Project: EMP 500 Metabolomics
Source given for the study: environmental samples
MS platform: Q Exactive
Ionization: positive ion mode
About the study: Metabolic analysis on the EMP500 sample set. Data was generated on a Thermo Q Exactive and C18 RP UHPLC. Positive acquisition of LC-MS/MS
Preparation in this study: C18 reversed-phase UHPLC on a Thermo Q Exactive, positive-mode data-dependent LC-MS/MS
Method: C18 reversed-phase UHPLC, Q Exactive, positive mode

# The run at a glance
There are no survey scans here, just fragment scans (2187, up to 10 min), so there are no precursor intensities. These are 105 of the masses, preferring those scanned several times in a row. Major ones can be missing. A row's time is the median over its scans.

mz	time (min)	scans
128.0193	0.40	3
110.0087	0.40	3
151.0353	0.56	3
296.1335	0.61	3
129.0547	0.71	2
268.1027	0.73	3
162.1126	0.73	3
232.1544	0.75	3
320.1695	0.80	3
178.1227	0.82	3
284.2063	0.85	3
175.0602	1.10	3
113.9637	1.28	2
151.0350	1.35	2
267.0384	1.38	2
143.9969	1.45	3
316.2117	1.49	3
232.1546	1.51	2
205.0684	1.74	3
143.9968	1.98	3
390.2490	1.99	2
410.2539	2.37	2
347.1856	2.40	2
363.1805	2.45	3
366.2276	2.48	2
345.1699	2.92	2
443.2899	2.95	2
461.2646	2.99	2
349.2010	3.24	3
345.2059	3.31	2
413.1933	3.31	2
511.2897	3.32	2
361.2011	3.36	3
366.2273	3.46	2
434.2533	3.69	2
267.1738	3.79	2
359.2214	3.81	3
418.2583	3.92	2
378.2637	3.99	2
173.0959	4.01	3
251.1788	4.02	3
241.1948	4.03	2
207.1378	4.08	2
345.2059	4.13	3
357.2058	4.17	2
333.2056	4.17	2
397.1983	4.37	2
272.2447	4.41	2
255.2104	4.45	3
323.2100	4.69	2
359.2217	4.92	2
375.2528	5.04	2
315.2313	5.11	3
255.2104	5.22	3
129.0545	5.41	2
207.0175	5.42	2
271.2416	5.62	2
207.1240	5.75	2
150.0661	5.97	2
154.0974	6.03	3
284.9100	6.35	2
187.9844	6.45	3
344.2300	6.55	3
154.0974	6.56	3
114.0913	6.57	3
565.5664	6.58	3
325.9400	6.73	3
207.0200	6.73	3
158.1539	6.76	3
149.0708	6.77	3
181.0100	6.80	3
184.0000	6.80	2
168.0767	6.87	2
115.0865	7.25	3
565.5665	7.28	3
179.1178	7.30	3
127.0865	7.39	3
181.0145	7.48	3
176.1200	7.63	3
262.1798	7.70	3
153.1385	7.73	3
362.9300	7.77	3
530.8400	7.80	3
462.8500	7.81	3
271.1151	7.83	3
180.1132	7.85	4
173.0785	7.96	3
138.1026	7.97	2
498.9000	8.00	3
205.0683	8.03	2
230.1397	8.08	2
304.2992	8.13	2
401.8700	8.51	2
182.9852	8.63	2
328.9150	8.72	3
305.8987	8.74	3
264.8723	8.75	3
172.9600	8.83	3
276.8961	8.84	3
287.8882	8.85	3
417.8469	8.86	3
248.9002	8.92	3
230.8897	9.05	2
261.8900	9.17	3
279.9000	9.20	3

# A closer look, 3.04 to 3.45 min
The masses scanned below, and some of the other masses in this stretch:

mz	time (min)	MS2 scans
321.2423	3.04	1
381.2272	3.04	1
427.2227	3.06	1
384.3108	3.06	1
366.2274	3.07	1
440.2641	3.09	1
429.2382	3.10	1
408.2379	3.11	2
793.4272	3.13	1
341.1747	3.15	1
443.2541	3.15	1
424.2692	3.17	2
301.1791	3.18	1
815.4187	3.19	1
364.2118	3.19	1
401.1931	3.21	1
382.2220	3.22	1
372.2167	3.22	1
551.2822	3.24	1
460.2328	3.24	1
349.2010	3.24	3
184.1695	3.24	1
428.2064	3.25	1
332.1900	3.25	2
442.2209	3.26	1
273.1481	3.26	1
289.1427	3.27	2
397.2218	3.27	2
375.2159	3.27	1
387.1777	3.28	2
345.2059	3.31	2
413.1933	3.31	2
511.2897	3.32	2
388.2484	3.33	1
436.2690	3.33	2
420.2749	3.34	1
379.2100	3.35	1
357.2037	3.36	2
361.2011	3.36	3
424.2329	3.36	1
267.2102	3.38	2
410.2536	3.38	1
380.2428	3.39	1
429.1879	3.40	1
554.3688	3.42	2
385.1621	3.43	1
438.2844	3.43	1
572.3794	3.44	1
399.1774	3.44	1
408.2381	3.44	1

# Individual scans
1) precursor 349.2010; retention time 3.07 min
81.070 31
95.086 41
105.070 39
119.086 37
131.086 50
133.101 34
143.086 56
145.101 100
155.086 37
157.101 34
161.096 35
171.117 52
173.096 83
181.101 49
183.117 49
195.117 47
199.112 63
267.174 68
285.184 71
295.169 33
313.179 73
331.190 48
Ion C20H29O5+, likely [M+H]+ of C20H28O5; structure open. (p = 0.73).
Peak assignments: 331.190: C20H27O4+ (loss of H2O); 313.179: C20H25O3+ (loss of 2 H2O); 295.169: C20H23O2+ (loss of 3 H2O); 285.184: C19H25O2+ (loss of CH2O2 + H2O); 267.174: C19H23O+; 199.112: C14H15O+; 183.117: C14H15+; 181.101: C14H13+; 173.096: C12H13O+; 171.117: C13H15+; 161.096: C11H13O+; 157.101: C12H13+; 155.086: C12H11+; 145.101: C11H13+; 143.086: C11H11+; 133.101: C10H13+; 131.086: C10H11+; 119.086: C9H11+; 105.070: C8H9+; 95.086: C7H11+; 81.070: C6H9+

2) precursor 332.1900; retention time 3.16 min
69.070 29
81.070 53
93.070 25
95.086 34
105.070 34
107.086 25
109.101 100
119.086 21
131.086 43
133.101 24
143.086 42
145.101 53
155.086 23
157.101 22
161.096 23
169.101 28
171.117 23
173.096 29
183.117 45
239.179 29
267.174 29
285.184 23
Best ion formula, uncertain: C16H30NO4S+. A better scan would help confirm this. (p = 0.87).
Peak assignments: 183.117: C14H15+; 173.096: C12H13O+; 171.117: C13H15+; 169.101: C13H13+; 161.096: C11H13O+; 157.101: C12H13+; 155.086: C12H11+; 145.101: C11H13+; 143.086: C11H11+; 133.101: C10H13+; 131.086: C10H11+; 119.086: C9H11+; 109.101: C8H13+; 107.086: C8H11+; 105.070: C8H9+; 95.086: C7H11+; 93.070: C7H9+; 81.070: C6H9+; 69.070: C5H9+

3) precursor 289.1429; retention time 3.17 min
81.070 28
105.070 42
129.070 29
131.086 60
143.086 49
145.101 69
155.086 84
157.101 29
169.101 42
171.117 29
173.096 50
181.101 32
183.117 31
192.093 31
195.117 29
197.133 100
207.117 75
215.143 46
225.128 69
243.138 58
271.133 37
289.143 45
Ion formula C17H21O4+; adduct and structure open. (p = 0.99).
Peak assignments: 289.143: C17H21O4+ (precursor); 271.133: C17H19O3+ (loss of H2O); 243.138: C16H19O2+ (loss of CH2O2); 225.128: C16H17O+ (loss of CH2O2 + H2O); 215.143: C15H19O+ (loss of C2H2O3); 207.117: C16H15+; 197.133: C15H17+ (loss of C2H4O4); 195.117: C15H15+ (loss of C2H6O4); 192.093: C15H12+•; 183.117: C14H15+; 181.101: C14H13+; 173.096: C12H13O+; 171.117: C13H15+; 169.101: C13H13+; 157.101: C12H13+; 155.086: C12H11+; 145.101: C11H13+; 143.086: C11H11+; 131.086: C10H11+; 129.070: C10H9+; 105.070: C8H9+; 81.070: C6H9+

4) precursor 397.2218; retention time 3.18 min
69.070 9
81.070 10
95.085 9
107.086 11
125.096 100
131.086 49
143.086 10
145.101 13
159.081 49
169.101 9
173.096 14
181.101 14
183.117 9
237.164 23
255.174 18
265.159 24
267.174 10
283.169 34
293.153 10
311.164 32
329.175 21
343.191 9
Ion C21H33O7+, likely [M+H]+ of C21H32O7; structure open. (p = 0.71).
Peak assignments: 343.191: C21H27O4+ (loss of 3 H2O); 329.175: C20H25O4+; 311.164: C20H23O3+; 293.153: C20H21O2+; 283.169: C19H23O2+; 267.174: C19H23O+; 265.159: C19H21O+; 255.174: C18H23O+; 237.164: C18H21+; 183.117: C14H15+; 181.101: C14H13+; 173.096: C12H13O+; 169.101: C13H13+; 159.081: C11H11O+; 145.101: C11H13+; 143.086: C11H11+; 131.086: C10H11+; 125.096: C8H13O+; 107.086: C8H11+; 95.085: C7H11+; 81.070: C6H9+; 69.070: C5H9+

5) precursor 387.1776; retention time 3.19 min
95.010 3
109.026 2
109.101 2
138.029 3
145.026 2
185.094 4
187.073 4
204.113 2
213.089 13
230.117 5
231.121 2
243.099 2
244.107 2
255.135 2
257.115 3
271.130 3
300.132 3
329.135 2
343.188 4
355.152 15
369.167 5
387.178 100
Ion C20H28NaO6+, likely [M+Na]+ of C20H28O6; structure open. (p = 0.99).
Peak assignments: 387.178: C20H28NaO6+ (precursor); 369.167: C20H26NaO5+ (loss of H2O); 355.152: C19H24NaO5+ (loss of CH4O); 343.188: C19H28NaO4+ (loss of CO2); 329.135: C17H22NaO5+ (loss of C3H6O); 300.132: C16H21NaO4+•; 271.130: C15H20NaO3+; 257.115: C14H18NaO3+; 255.135: C15H20NaO2+; 244.107: C13H17NaO3+•; 243.099: C13H16NaO3+; 213.089: C12H14NaO2+; 187.073: C10H12NaO2+; 185.094: C11H14NaO+; 145.026: C7H6NaO2+; 109.101: C8H13+; 109.026: C4H6NaO2+; 95.010: C3H4NaO2+

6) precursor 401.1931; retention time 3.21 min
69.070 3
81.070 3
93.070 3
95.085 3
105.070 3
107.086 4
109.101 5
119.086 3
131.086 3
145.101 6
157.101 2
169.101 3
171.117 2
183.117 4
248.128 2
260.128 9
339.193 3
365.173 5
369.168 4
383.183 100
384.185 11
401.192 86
Ion C21H30NaO6+, likely [M+Na]+ of C21H30O6; structure open. (p = 0.98). Likely class: Prenol lipids.
Peak assignments: 401.192: C21H30NaO6+ (precursor); 383.183: C21H28NaO5+ (loss of H2O); 369.168: C20H26NaO5+ (loss of CH4O); 145.101: C11H13+; 109.101: C8H13+

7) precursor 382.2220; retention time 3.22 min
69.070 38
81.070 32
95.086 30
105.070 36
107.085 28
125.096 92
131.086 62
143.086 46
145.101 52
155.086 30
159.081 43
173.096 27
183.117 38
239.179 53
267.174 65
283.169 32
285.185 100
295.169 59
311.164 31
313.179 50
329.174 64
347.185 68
Appears at about the same time as scan 5, and the two masses fit one molecule, C20H28O6, as [M+Na]+ there and [M+NH4]+ here. That would make the ion C20H32NO6+.
Peak assignments: 347.185: C20H27O5+ (loss of H2O + NH3); 329.174: C20H25O4+ (loss of 2 H2O + NH3); 311.164: C20H23O3+; 285.185: C19H25O2+; 283.169: C19H23O2+; 267.174: C19H23O+; 239.179: C18H23+; 183.117: C14H15+; 173.096: C12H13O+; 159.081: C11H11O+; 155.086: C12H11+; 145.101: C11H13+; 143.086: C11H11+; 131.086: C10H11+; 125.096: C8H13O+; 107.085: C8H11+; 105.070: C8H9+; 95.086: C7H11+; 81.070: C6H9+; 69.070: C5H9+

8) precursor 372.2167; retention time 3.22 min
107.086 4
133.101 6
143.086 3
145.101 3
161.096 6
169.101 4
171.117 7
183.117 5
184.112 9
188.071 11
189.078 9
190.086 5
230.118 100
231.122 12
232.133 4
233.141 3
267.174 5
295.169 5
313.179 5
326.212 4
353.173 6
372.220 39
Ion formula C22H30NO4+; adduct and structure open. (p = 1.00).
Peak assignments: 372.220: C22H30NO4+ (precursor); 313.179: C20H25O3+ (loss of C2H5NO); 295.169: C20H23O2+ (loss of C2H7NO2); 267.174: C19H23O+; 232.133: C14H18NO2+; 230.118: C14H16NO2+; 190.086: C11H12NO2+; 188.071: C11H10NO2+; 184.112: C13H14N+; 183.117: C14H15+; 171.117: C13H15+; 161.096: C11H13O+; 133.101: C10H13+

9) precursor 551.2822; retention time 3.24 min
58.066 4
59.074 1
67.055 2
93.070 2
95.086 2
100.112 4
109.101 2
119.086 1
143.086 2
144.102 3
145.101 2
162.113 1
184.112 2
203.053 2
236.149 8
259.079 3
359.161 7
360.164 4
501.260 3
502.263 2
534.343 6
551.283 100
Fragments with one fitting formula: 162.113 C7H16NO3+, 145.101 C11H13+, 143.086 C11H11+, 119.086 C9H11+, 109.101 C8H13+, 100.112 C6H14N+, 95.086 C7H11+, 93.070 C7H9+, 67.055 C5H7+, 58.066 C3H8N+.

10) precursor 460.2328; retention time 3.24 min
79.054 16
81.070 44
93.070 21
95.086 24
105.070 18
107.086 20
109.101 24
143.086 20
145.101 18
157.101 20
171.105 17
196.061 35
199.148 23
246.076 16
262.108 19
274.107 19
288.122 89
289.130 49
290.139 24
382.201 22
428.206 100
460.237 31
Best ion formula, uncertain: C25H34NO7+. (p = 0.86).
Peak assignments: 460.237: C25H34NO7+ (precursor); 428.206: C24H30NO6+ (loss of CH4O); 382.201: C23H28NO4+ (loss of C2H6O3); 290.139: C16H20NO4+; 289.130: C13H21O7+; 288.122: C16H18NO4+; 274.107: C15H16NO4+; 262.108: C14H16NO4+; 246.076: C13H12NO4+; 199.148: C15H19+; 196.061: C9H10NO4+; 171.105: C12H13N+•; 157.101: C12H13+; 145.101: C11H13+; 143.086: C11H11+; 109.101: C8H13+; 107.086: C8H11+; 105.070: C8H9+; 95.086: C7H11+; 93.070: C7H9+; 81.070: C6H9+; 79.054: C6H7+

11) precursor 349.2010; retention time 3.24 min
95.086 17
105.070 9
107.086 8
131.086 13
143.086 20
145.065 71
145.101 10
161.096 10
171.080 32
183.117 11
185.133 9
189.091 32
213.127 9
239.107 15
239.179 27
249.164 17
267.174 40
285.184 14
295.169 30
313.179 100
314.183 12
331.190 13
Ion C20H29O5+, likely [M+H]+ of C20H28O5; structure open. (p = 0.93).
Peak assignments: 331.190: C20H27O4+ (loss of H2O); 313.179: C20H25O3+ (loss of 2 H2O); 295.169: C20H23O2+ (loss of 3 H2O); 285.184: C19H25O2+ (loss of CH2O2 + H2O); 267.174: C19H23O+; 249.164: C19H21+; 239.179: C18H23+; 213.127: C15H17O+; 189.091: C12H13O2+; 185.133: C14H17+; 183.117: C14H15+; 171.080: C12H11O+; 161.096: C11H13O+; 145.101: C11H13+; 145.065: C10H9O+; 143.086: C11H11+; 131.086: C10H11+; 107.086: C8H11+; 105.070: C8H9+; 95.086: C7H11+

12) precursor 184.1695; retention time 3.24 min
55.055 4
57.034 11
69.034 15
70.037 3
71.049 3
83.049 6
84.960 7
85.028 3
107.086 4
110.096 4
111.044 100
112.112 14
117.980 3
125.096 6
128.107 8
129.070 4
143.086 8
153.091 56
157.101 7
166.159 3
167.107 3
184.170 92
Best ion formula, uncertain: C11H22NO+. Some main peaks are unassigned, so the spectrum may be mixed.

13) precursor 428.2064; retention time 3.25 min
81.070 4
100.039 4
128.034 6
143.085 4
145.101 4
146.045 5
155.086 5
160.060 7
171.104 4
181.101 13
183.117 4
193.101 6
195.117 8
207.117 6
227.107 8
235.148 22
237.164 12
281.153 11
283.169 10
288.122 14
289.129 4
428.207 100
Best ion formula, uncertain: C24H30NO6+. (p = 0.89).
Peak assignments: 428.207: C24H30NO6+ (precursor); 288.122: C16H18NO4+; 283.169: C19H23O2+; 281.153: C19H21O2+; 237.164: C18H21+; 235.148: C18H19+; 227.107: C15H15O2+; 207.117: C16H15+; 195.117: C15H15+; 193.101: C15H13+; 183.117: C14H15+; 181.101: C14H13+; 171.104: C12H13N+•; 160.060: C6H10NO4+; 155.086: C12H11+; 146.045: C5H8NO4+; 145.101: C11H13+; 143.085: C11H11+; 128.034: C5H6NO3+; 100.039: C4H6NO2+; 81.070: C6H9+

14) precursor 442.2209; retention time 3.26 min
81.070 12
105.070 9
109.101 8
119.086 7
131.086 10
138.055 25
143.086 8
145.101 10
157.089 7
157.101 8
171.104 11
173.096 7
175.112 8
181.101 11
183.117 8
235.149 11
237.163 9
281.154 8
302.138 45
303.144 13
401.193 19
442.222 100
Ion formula C25H32NO6+; adduct and structure open. (p = 0.97).
Peak assignments: 442.222: C25H32NO6+ (precursor); 302.138: C17H20NO4+; 281.154: C19H21O2+; 237.163: C18H21+; 235.149: C18H19+; 183.117: C14H15+; 181.101: C14H13+; 175.112: C12H15O+; 173.096: C12H13O+; 171.104: C12H13N+•; 157.101: C12H13+; 157.089: C11H11N+•; 145.101: C11H13+; 143.086: C11H11+; 138.055: C7H8NO2+; 131.086: C10H11+; 119.086: C9H11+; 109.101: C8H13+; 105.070: C8H9+; 81.070: C6H9+

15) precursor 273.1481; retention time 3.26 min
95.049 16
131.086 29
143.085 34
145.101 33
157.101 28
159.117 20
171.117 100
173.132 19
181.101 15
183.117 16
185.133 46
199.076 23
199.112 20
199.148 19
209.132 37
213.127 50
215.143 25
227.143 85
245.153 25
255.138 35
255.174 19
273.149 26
Ion formula C17H21O3+; adduct and structure open. (p = 1.00).
Peak assignments: 273.149: C17H21O3+ (precursor); 255.138: C17H19O2+ (loss of H2O); 245.153: C16H21O2+ (loss of CO); 227.143: C16H19O+ (loss of CH2O2); 215.143: C15H19O+ (loss of C2H2O2); 213.127: C15H17O+ (loss of C2H4O2); 209.132: C16H17+ (loss of CH2O2 + H2O); 199.148: C15H19+ (loss of C2H2O3); 199.112: C14H15O+ (loss of C3H6O2); 199.076: C13H11O2+ (loss of C4H10O); 185.133: C14H17+ (loss of C3H4O3); 183.117: C14H15+ (loss of C3H6O3); 181.101: C14H13+ (loss of C3H8O3); 173.132: C13H17+; 171.117: C13H15+; 159.117: C12H15+; 157.101: C12H13+; 145.101: C11H13+; 143.085: C11H11+; 131.086: C10H11+; 95.049: C6H7O+

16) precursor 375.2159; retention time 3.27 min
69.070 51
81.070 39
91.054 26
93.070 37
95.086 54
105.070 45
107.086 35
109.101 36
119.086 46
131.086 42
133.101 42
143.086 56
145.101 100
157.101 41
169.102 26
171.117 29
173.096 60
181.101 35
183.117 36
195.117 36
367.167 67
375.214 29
Ion C22H31O5+, likely [M+H]+ of C22H30O5; structure open. (p = 0.86).
Chance of each structure for C22H30O5 [M+H]+: CC(=O)OC1OC(=O)C(CCC=C(C)C)C2CCC(C)=CCC=C(C=O)C12: 16%; other: 84%
Peak assignments: 375.214: C22H31O5+ (precursor); 195.117: C15H15+; 183.117: C14H15+; 181.101: C14H13+; 173.096: C12H13O+; 171.117: C13H15+; 169.102: C13H13+; 157.101: C12H13+; 145.101: C11H13+; 143.086: C11H11+; 133.101: C10H13+; 131.086: C10H11+; 119.086: C9H11+; 109.101: C8H13+; 107.086: C8H11+; 105.070: C8H9+; 95.086: C7H11+; 93.070: C7H9+; 91.054: C7H7+; 81.070: C6H9+; 69.070: C5H9+

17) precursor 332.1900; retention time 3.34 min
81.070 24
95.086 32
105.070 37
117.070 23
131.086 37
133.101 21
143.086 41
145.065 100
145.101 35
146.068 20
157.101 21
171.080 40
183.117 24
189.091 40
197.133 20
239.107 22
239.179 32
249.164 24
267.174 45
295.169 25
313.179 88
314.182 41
Fragments with one fitting formula: 157.101 C12H13+, 145.101 C11H13+, 143.086 C11H11+, 133.101 C10H13+, 131.086 C10H11+, 117.070 C9H9+, 105.070 C8H9+, 95.086 C7H11+, 81.070 C6H9+.

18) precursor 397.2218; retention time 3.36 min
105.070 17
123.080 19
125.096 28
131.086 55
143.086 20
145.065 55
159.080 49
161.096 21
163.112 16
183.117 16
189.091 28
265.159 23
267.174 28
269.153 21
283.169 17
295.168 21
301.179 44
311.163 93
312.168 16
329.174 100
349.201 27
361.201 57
Ion C21H33O7+, likely [M+H]+ of C21H32O7; structure open. (p = 0.77).
Peak assignments: 361.201: C21H29O5+ (loss of 2 H2O); 349.201: C20H29O5+ (loss of CH4O2); 329.174: C20H25O4+; 311.163: C20H23O3+; 301.179: C19H25O3+; 295.168: C20H23O2+; 283.169: C19H23O2+; 269.153: C18H21O2+; 267.174: C19H23O+; 265.159: C19H21O+; 189.091: C12H13O2+; 183.117: C14H15+; 163.112: C11H15O+; 161.096: C11H13O+; 159.080: C11H11O+; 145.065: C10H9O+; 143.086: C11H11+; 131.086: C10H11+; 125.096: C8H13O+; 123.080: C8H11O+; 105.070: C8H9+

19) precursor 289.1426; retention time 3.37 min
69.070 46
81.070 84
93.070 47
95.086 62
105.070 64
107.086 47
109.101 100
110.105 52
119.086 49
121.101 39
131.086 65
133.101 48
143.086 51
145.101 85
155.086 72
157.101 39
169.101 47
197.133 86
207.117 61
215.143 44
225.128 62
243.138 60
Ion formula C17H21O4+; adduct and structure open. (p = 0.99).
Peak assignments: 243.138: C16H19O2+ (loss of CH2O2); 225.128: C16H17O+ (loss of CH2O2 + H2O); 215.143: C15H19O+ (loss of C2H2O3); 207.117: C16H15+; 197.133: C15H17+ (loss of C2H4O4); 169.101: C13H13+; 157.101: C12H13+; 155.086: C12H11+; 145.101: C11H13+; 143.086: C11H11+; 133.101: C10H13+; 131.086: C10H11+; 121.101: C9H13+; 119.086: C9H11+; 109.101: C8H13+; 107.086: C8H11+; 105.070: C8H9+; 95.086: C7H11+; 93.070: C7H9+; 81.070: C6H9+; 69.070: C5H9+

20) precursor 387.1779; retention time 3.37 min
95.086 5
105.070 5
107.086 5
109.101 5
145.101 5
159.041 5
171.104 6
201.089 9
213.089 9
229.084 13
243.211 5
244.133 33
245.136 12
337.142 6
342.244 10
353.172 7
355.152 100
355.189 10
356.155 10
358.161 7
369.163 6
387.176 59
Best ion formula, uncertain: C20H28NaO6+. (p = 0.83).
Peak assignments: 387.176: C20H28NaO6+ (precursor); 355.152: C19H24NaO5+ (loss of CH4O); 229.084: C12H14NaO3+; 213.089: C12H14NaO2+; 201.089: C11H14NaO2+; 159.041: C8H8NaO2+; 145.101: C11H13+; 109.101: C8H13+; 107.086: C8H11+; 105.070: C8H9+; 95.086: C7H11+

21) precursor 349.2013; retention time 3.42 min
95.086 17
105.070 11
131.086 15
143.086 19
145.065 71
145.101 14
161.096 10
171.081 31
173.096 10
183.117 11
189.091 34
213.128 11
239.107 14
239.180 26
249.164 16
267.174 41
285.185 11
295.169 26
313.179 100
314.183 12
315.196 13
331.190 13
Ion formula C20H29O5+; adduct and structure open. (p = 1.00).
Peak assignments: 331.190: C20H27O4+ (loss of H2O); 313.179: C20H25O3+ (loss of 2 H2O); 295.169: C20H23O2+ (loss of 3 H2O); 285.185: C19H25O2+ (loss of CH2O2 + H2O); 267.174: C19H23O+; 249.164: C19H21+; 239.180: C18H23+; 213.128: C15H17O+; 189.091: C12H13O2+; 183.117: C14H15+; 173.096: C12H13O+; 171.081: C12H11O+; 161.096: C11H13O+; 145.101: C11H13+; 145.065: C10H9O+; 143.086: C11H11+; 131.086: C10H11+; 105.070: C8H9+; 95.086: C7H11+

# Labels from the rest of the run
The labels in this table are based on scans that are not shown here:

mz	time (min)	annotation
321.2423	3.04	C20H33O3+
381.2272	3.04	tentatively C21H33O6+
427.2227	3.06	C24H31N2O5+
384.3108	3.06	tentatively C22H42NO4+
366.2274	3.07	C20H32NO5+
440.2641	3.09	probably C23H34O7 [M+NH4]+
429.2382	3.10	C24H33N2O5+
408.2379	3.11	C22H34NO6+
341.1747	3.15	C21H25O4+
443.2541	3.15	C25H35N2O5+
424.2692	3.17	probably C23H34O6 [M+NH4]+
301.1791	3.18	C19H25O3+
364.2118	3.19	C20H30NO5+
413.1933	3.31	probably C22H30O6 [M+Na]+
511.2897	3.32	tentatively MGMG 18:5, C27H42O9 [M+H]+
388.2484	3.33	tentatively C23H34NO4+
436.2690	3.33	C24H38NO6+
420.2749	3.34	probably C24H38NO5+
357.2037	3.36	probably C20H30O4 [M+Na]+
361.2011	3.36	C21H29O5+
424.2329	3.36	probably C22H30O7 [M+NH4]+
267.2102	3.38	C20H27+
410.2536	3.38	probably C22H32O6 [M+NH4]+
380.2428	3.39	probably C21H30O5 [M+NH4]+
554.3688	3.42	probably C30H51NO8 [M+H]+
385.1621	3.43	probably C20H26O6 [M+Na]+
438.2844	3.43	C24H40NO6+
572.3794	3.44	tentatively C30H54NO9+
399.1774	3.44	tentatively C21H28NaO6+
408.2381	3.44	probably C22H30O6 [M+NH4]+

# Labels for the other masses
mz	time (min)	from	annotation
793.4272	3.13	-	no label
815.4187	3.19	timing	probably [2M+Na]+ of the molecule that gives 397.2218 (C21H32O7)
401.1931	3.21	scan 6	probably C21H30O6 [M+Na]+
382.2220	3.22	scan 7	probably C20H28O6 [M+NH4]+
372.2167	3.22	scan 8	C22H30NO4+
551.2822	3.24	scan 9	no label
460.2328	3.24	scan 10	tentatively C25H34NO7+
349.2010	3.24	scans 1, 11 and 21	probably C20H28O5 [M+H]+
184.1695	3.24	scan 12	tentatively C11H22NO+ (the spectrum may be mixed)
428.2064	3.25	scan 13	tentatively C24H30NO6+
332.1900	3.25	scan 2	tentatively C16H30NO4S+
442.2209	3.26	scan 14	C25H32NO6+
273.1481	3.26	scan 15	C17H21O3+
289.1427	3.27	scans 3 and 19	C17H21O4+
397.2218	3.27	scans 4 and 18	probably C21H32O7 [M+H]+
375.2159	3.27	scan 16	probably C22H30O5 [M+H]+
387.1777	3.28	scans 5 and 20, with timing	probably [M+Na]+ of the molecule that gives 382.2220 (C20H28O6)
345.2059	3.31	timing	probably [M+H-H2O]+ of the molecule that gives 380.2428 (C21H30O5)
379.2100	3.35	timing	probably [M+H-H2O]+ of the molecule that gives 397.2218 (C21H32O7)
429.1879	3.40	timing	probably [M+Na]+ of the molecule that gives 424.2329 (C22H30O7)

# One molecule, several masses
- At 3.22 min, 2 masses probably come from one molecule, C20H28O6: 382.2220 [M+NH4]+ and 387.1777 [M+Na]+.
- At 3.27 min, 3 masses probably come from one molecule, C21H32O7: 397.2218 [M+H]+, 379.2100 [M+H-H2O]+ and 815.4187 [2M+Na]+.
- At 3.36 min, 2 masses probably come from one molecule, C22H30O7: 424.2329 [M+NH4]+ and 429.1879 [M+Na]+.
- At 3.39 min, 2 masses probably come from one molecule, C21H30O5: 380.2428 [M+NH4]+ and 345.2059 [M+H-H2O]+.